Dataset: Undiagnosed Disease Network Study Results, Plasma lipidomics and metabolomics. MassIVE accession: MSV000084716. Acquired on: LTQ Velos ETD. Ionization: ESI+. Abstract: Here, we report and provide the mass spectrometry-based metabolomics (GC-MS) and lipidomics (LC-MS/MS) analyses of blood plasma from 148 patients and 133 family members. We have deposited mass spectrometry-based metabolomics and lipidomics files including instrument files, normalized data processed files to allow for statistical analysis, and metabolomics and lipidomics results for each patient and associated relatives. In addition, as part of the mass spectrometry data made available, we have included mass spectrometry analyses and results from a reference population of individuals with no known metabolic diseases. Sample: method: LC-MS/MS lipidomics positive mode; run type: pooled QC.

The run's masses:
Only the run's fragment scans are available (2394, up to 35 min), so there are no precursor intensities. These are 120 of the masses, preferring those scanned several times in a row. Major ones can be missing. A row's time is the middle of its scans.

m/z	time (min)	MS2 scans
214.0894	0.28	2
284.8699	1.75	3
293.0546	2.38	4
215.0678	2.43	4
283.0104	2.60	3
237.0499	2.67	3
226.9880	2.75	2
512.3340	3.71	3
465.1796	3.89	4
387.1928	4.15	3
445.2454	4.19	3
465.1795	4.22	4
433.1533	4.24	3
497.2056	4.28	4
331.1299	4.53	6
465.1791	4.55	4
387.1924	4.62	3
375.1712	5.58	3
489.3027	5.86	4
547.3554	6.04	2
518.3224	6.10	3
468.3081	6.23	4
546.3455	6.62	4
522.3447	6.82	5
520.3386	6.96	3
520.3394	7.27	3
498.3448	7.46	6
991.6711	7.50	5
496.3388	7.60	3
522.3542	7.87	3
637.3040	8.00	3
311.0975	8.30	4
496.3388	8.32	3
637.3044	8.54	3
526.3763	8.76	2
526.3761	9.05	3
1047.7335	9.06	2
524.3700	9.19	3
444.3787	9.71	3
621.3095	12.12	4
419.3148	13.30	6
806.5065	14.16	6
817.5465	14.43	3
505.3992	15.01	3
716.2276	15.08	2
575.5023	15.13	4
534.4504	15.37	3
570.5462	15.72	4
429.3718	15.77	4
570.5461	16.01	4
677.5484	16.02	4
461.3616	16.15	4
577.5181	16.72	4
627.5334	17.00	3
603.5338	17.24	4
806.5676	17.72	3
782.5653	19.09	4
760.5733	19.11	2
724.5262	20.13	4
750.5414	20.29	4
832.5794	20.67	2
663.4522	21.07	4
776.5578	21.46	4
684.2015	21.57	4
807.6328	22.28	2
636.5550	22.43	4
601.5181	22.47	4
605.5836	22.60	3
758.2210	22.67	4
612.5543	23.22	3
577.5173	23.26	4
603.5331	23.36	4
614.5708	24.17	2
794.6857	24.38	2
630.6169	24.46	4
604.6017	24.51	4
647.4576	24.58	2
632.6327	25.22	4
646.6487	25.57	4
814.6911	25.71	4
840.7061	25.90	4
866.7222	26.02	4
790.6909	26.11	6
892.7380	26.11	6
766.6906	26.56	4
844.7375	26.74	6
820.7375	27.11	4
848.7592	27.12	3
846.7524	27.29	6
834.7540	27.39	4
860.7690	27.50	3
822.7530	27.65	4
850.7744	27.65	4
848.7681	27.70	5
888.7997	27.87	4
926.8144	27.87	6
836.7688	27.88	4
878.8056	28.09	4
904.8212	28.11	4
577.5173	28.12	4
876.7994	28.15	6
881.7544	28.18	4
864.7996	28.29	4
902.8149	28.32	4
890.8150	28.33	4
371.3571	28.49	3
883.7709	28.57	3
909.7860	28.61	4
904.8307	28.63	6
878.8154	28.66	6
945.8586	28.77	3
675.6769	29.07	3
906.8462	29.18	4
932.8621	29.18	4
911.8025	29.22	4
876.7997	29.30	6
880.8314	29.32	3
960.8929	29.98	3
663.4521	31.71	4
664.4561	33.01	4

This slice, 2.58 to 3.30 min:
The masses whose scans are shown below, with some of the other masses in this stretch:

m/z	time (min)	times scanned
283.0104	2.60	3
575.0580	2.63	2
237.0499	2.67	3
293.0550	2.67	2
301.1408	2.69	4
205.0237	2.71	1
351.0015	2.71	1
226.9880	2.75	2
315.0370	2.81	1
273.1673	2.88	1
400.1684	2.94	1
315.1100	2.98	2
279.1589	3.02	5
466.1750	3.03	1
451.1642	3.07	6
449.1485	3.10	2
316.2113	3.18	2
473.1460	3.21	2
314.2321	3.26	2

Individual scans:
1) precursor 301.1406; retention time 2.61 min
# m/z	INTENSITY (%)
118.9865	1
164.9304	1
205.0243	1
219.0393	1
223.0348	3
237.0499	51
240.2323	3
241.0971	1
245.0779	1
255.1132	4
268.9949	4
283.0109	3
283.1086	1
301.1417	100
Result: Ion formula C16H22NaO4+; adduct and structure open. This ion alone may not settle the call.

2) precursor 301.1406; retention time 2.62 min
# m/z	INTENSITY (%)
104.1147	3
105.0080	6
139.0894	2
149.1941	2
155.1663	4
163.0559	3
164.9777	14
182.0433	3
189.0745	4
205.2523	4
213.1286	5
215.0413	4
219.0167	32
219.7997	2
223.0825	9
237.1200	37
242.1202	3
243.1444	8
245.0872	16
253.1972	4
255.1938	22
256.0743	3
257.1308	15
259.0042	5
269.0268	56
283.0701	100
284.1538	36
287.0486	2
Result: Tentative composition C16H22NaO4+. This scan alone may not settle the call. Much of the strong signal is not assigned to this ion.

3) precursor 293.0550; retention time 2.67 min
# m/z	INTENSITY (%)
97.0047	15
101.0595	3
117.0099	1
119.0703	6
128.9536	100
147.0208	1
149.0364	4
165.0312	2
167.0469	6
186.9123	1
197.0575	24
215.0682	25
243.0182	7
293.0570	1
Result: Likely inorganic or metal-containing ion. This scan alone may not settle the call.

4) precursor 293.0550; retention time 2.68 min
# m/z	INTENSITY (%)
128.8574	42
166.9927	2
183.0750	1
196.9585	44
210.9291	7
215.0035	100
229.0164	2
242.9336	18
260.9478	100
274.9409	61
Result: Likely inorganic or metal-containing ion.

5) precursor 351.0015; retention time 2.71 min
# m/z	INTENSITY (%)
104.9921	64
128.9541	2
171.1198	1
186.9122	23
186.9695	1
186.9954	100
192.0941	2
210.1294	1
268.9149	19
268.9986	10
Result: Probably not a sample metabolite as such: salt cluster ion, C8H12O8Na5+.

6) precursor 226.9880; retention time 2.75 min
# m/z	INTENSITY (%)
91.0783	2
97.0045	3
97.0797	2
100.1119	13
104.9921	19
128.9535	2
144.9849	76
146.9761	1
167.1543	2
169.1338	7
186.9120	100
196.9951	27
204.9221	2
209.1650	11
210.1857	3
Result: Probably not a sample metabolite as such: salt cluster ion, C4H7O5Na4+. This scan alone may not settle the call.

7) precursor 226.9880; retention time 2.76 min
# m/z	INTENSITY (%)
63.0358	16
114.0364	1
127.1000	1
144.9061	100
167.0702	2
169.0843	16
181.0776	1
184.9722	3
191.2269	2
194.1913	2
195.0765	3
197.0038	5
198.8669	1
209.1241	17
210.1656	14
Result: Likely inorganic or metal-containing ion. This scan alone may not settle the call.

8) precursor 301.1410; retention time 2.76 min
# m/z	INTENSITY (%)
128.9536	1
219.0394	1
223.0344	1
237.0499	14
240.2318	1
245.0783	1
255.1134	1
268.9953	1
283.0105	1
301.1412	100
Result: Tentative composition C16H22NaO4+. This scan alone may not settle the call.

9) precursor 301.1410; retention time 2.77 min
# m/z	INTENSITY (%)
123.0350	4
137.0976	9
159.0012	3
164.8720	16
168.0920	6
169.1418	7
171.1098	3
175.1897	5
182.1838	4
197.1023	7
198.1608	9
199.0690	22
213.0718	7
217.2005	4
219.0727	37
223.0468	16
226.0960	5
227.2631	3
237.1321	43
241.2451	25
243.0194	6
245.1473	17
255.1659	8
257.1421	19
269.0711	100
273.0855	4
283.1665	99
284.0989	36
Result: Tentative composition C16H22NaO4+. This scan alone may not settle the call. Much of the strong signal is not assigned to this ion.

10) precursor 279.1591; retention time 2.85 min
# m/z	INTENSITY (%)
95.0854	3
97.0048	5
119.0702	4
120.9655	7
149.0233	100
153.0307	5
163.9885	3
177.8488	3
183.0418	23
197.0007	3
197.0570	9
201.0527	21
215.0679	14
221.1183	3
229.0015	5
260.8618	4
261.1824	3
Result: Tentative composition C16H23O4+. Class: Benzene and substituted derivatives.
Peak assignments: 149.0233: C8H5O3+ (C8H18O lost)

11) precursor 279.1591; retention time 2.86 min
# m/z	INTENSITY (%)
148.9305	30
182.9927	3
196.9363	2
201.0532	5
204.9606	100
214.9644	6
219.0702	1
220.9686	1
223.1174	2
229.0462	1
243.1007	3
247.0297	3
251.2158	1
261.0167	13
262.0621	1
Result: Tentative composition C16H23O4+. This scan alone may not settle the call. Much of the strong signal is not assigned to this ion.

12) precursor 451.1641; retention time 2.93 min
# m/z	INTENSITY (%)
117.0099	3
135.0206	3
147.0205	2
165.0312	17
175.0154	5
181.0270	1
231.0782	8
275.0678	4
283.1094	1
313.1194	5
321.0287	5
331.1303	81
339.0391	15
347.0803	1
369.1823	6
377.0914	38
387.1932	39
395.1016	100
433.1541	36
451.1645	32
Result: Precursor loses H2O to 433.1541, C4H8 to 395.1016. Candidate ion formulas, none certain: C19H33O8P2+ 0.76; C24H29NaO5P+ 0.08. If right, neutral C19H32O8P2, [M+H]+. Under C19H33O8P2+: peaks explained: 433.1541 C19H31O7P2+, 395.1016 C15H25O8P2+, 377.0914 C15H23O7P2+, 369.1823 C19H30O5P+, 339.0391 C11H17O8P2+, 321.0287 C11H15O7P2+, 313.1194 C15H22O5P+, 231.0782 C10H16O4P+, 175.0154 C6H8O4P+, 165.0312 C5H10O4P+.

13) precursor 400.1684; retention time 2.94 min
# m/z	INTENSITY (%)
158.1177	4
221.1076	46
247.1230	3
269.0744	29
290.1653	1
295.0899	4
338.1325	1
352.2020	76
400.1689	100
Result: Neutral formula C21H25N3O3S ([M+H]+); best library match Quetiapine Sulfoxide, SMILES O=S1c2ccccc2N=C(N2CCN(CCOCCO)CC2)c2ccccc21.
Peak assignments: 158.1177: C8H16NO2+; 221.1076: C15H13N2+ (C6H13NO3S lost); 247.1230: C17H15N2+ (C4H11NO3S lost); 269.0744: C15H13N2OS+ (C6H13NO2 lost); 295.0899: C17H15N2OS+ (C4H11NO2 lost); 352.2020: C21H26N3O2+ (OS lost); 400.1689: C21H26N3O3S+ precursor

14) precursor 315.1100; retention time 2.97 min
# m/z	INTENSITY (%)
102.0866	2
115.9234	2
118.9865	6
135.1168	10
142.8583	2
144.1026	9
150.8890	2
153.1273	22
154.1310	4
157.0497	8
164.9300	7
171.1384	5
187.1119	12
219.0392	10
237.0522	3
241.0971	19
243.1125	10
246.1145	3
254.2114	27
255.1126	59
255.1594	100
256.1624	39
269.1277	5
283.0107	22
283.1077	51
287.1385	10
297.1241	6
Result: Fragments with one fitting formula: 157.0497 C7H9O4+, 153.1273 C10H17O+, 135.1168 C10H15+.

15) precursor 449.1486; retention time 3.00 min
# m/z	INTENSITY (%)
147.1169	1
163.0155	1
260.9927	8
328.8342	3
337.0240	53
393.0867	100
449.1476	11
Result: Precursor loses C4H8 to 393.0867. Candidate ion formulas, none certain: C19H31O8P2+ 0.18.

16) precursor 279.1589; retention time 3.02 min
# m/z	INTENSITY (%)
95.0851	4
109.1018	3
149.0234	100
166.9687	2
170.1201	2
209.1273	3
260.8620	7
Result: [M+H]+ of C16H22O4; a weak lead is Dibutyl phthalate, CCCCOC(=O)c1ccccc1C(=O)OCCCC or something close to it.
Peak assignments: 149.0234: C8H5O3+ (C8H18O lost)

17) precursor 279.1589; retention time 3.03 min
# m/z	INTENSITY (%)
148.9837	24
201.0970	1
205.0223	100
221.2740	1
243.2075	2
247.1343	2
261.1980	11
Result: Ion formula C16H23O4+; adduct and structure open. This scan alone may not settle the call. Much of the strong signal is not assigned to this ion.

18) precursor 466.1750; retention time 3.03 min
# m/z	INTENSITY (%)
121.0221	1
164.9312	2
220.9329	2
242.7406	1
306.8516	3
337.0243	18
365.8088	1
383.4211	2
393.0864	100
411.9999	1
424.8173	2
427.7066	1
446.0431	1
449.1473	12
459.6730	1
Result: No annotation.

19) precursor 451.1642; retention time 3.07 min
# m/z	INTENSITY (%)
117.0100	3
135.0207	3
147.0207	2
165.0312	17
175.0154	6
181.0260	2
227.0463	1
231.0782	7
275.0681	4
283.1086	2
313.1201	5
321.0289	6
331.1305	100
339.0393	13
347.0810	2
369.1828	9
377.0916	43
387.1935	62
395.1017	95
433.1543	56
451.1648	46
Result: Precursor loses H2O to 433.1543, C4H8 to 395.1017. Candidate ion formulas, none certain: C19H33O8P2+ 0.67. If right, neutral C19H32O8P2, [M+H]+. Under C19H33O8P2+: fragment formulas: 433.1543 C19H31O7P2+, 395.1017 C15H25O8P2+, 377.0916 C15H23O7P2+, 369.1828 C19H30O5P+, 339.0393 C11H17O8P2+, 321.0289 C11H15O7P2+, 313.1201 C15H22O5P+, 231.0782 C10H16O4P+, 175.0154 C6H8O4P+, 165.0312 C5H10O4P+.

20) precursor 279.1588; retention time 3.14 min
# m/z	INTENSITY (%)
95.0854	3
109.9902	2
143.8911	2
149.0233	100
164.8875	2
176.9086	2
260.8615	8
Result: Ion C16H23O4+, likely [M+H]+ of C16H22O4; structure open.
Peak assignments: 149.0233: C8H5O3+ (C8H18O lost)

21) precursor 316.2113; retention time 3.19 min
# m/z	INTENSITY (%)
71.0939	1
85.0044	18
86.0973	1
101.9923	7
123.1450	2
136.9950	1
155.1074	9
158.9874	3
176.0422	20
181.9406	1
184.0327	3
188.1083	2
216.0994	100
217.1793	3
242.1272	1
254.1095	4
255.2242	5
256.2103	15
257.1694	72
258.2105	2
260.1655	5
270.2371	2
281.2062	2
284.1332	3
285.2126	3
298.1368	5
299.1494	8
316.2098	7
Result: Tentative composition C16H30NO5+.

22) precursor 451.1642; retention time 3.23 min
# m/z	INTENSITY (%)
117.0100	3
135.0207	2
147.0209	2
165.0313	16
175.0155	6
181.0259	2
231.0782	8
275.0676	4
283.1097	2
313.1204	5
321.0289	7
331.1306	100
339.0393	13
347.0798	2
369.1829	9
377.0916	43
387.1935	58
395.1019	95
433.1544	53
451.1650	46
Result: Precursor loses H2O to 433.1544, C4H8 to 395.1019. Candidate ion formulas, none certain: C19H33O8P2+ 0.67; C24H29NaO5P+ 0.08. If right, neutral C19H32O8P2, [M+H]+. Under C19H33O8P2+: assigned ions: 433.1544 C19H31O7P2+, 395.1019 C15H25O8P2+, 377.0916 C15H23O7P2+, 369.1829 C19H30O5P+, 339.0393 C11H17O8P2+, 321.0289 C11H15O7P2+, 313.1204 C15H22O5P+, 231.0782 C10H16O4P+, 175.0155 C6H8O4P+, 165.0313 C5H10O4P+.

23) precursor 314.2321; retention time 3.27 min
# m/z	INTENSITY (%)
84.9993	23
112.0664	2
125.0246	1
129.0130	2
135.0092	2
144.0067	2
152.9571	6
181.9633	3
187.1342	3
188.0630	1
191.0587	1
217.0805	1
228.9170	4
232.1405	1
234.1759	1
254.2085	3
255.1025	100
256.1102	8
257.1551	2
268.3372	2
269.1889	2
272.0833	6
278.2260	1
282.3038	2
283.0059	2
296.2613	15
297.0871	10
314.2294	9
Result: Ion formula C17H32NO4+; adduct and structure open. This scan alone may not settle the call. Much of the strong signal is not assigned to this ion.

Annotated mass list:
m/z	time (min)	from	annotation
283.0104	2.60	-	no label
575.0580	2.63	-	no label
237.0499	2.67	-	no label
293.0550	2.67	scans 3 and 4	probably an inorganic or metal-containing ion
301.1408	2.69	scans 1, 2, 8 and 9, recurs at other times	probably C16H22NaO4+ (perhaps background, or a peak's tail)
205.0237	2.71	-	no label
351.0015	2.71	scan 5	probably a salt cluster ion
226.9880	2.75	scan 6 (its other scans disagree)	probably a salt cluster ion
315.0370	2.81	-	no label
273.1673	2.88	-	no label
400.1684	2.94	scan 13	putatively Quetiapine Sulfoxide, C21H25N3O3S [M+H]+
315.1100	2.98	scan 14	no label
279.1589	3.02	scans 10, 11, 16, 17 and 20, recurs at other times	tentatively Dibutyl phthalate or an isomer, C16H22O4 [M+H]+, usually a lab contaminant (perhaps background, or a peak's tail)
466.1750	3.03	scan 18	no label
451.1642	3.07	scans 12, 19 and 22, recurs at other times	no label (perhaps background, or a peak's tail)
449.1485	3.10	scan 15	no label
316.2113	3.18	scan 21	tentatively C16H30NO5+
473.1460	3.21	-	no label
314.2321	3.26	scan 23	probably C17H32NO4+ (the spectrum may be mixed)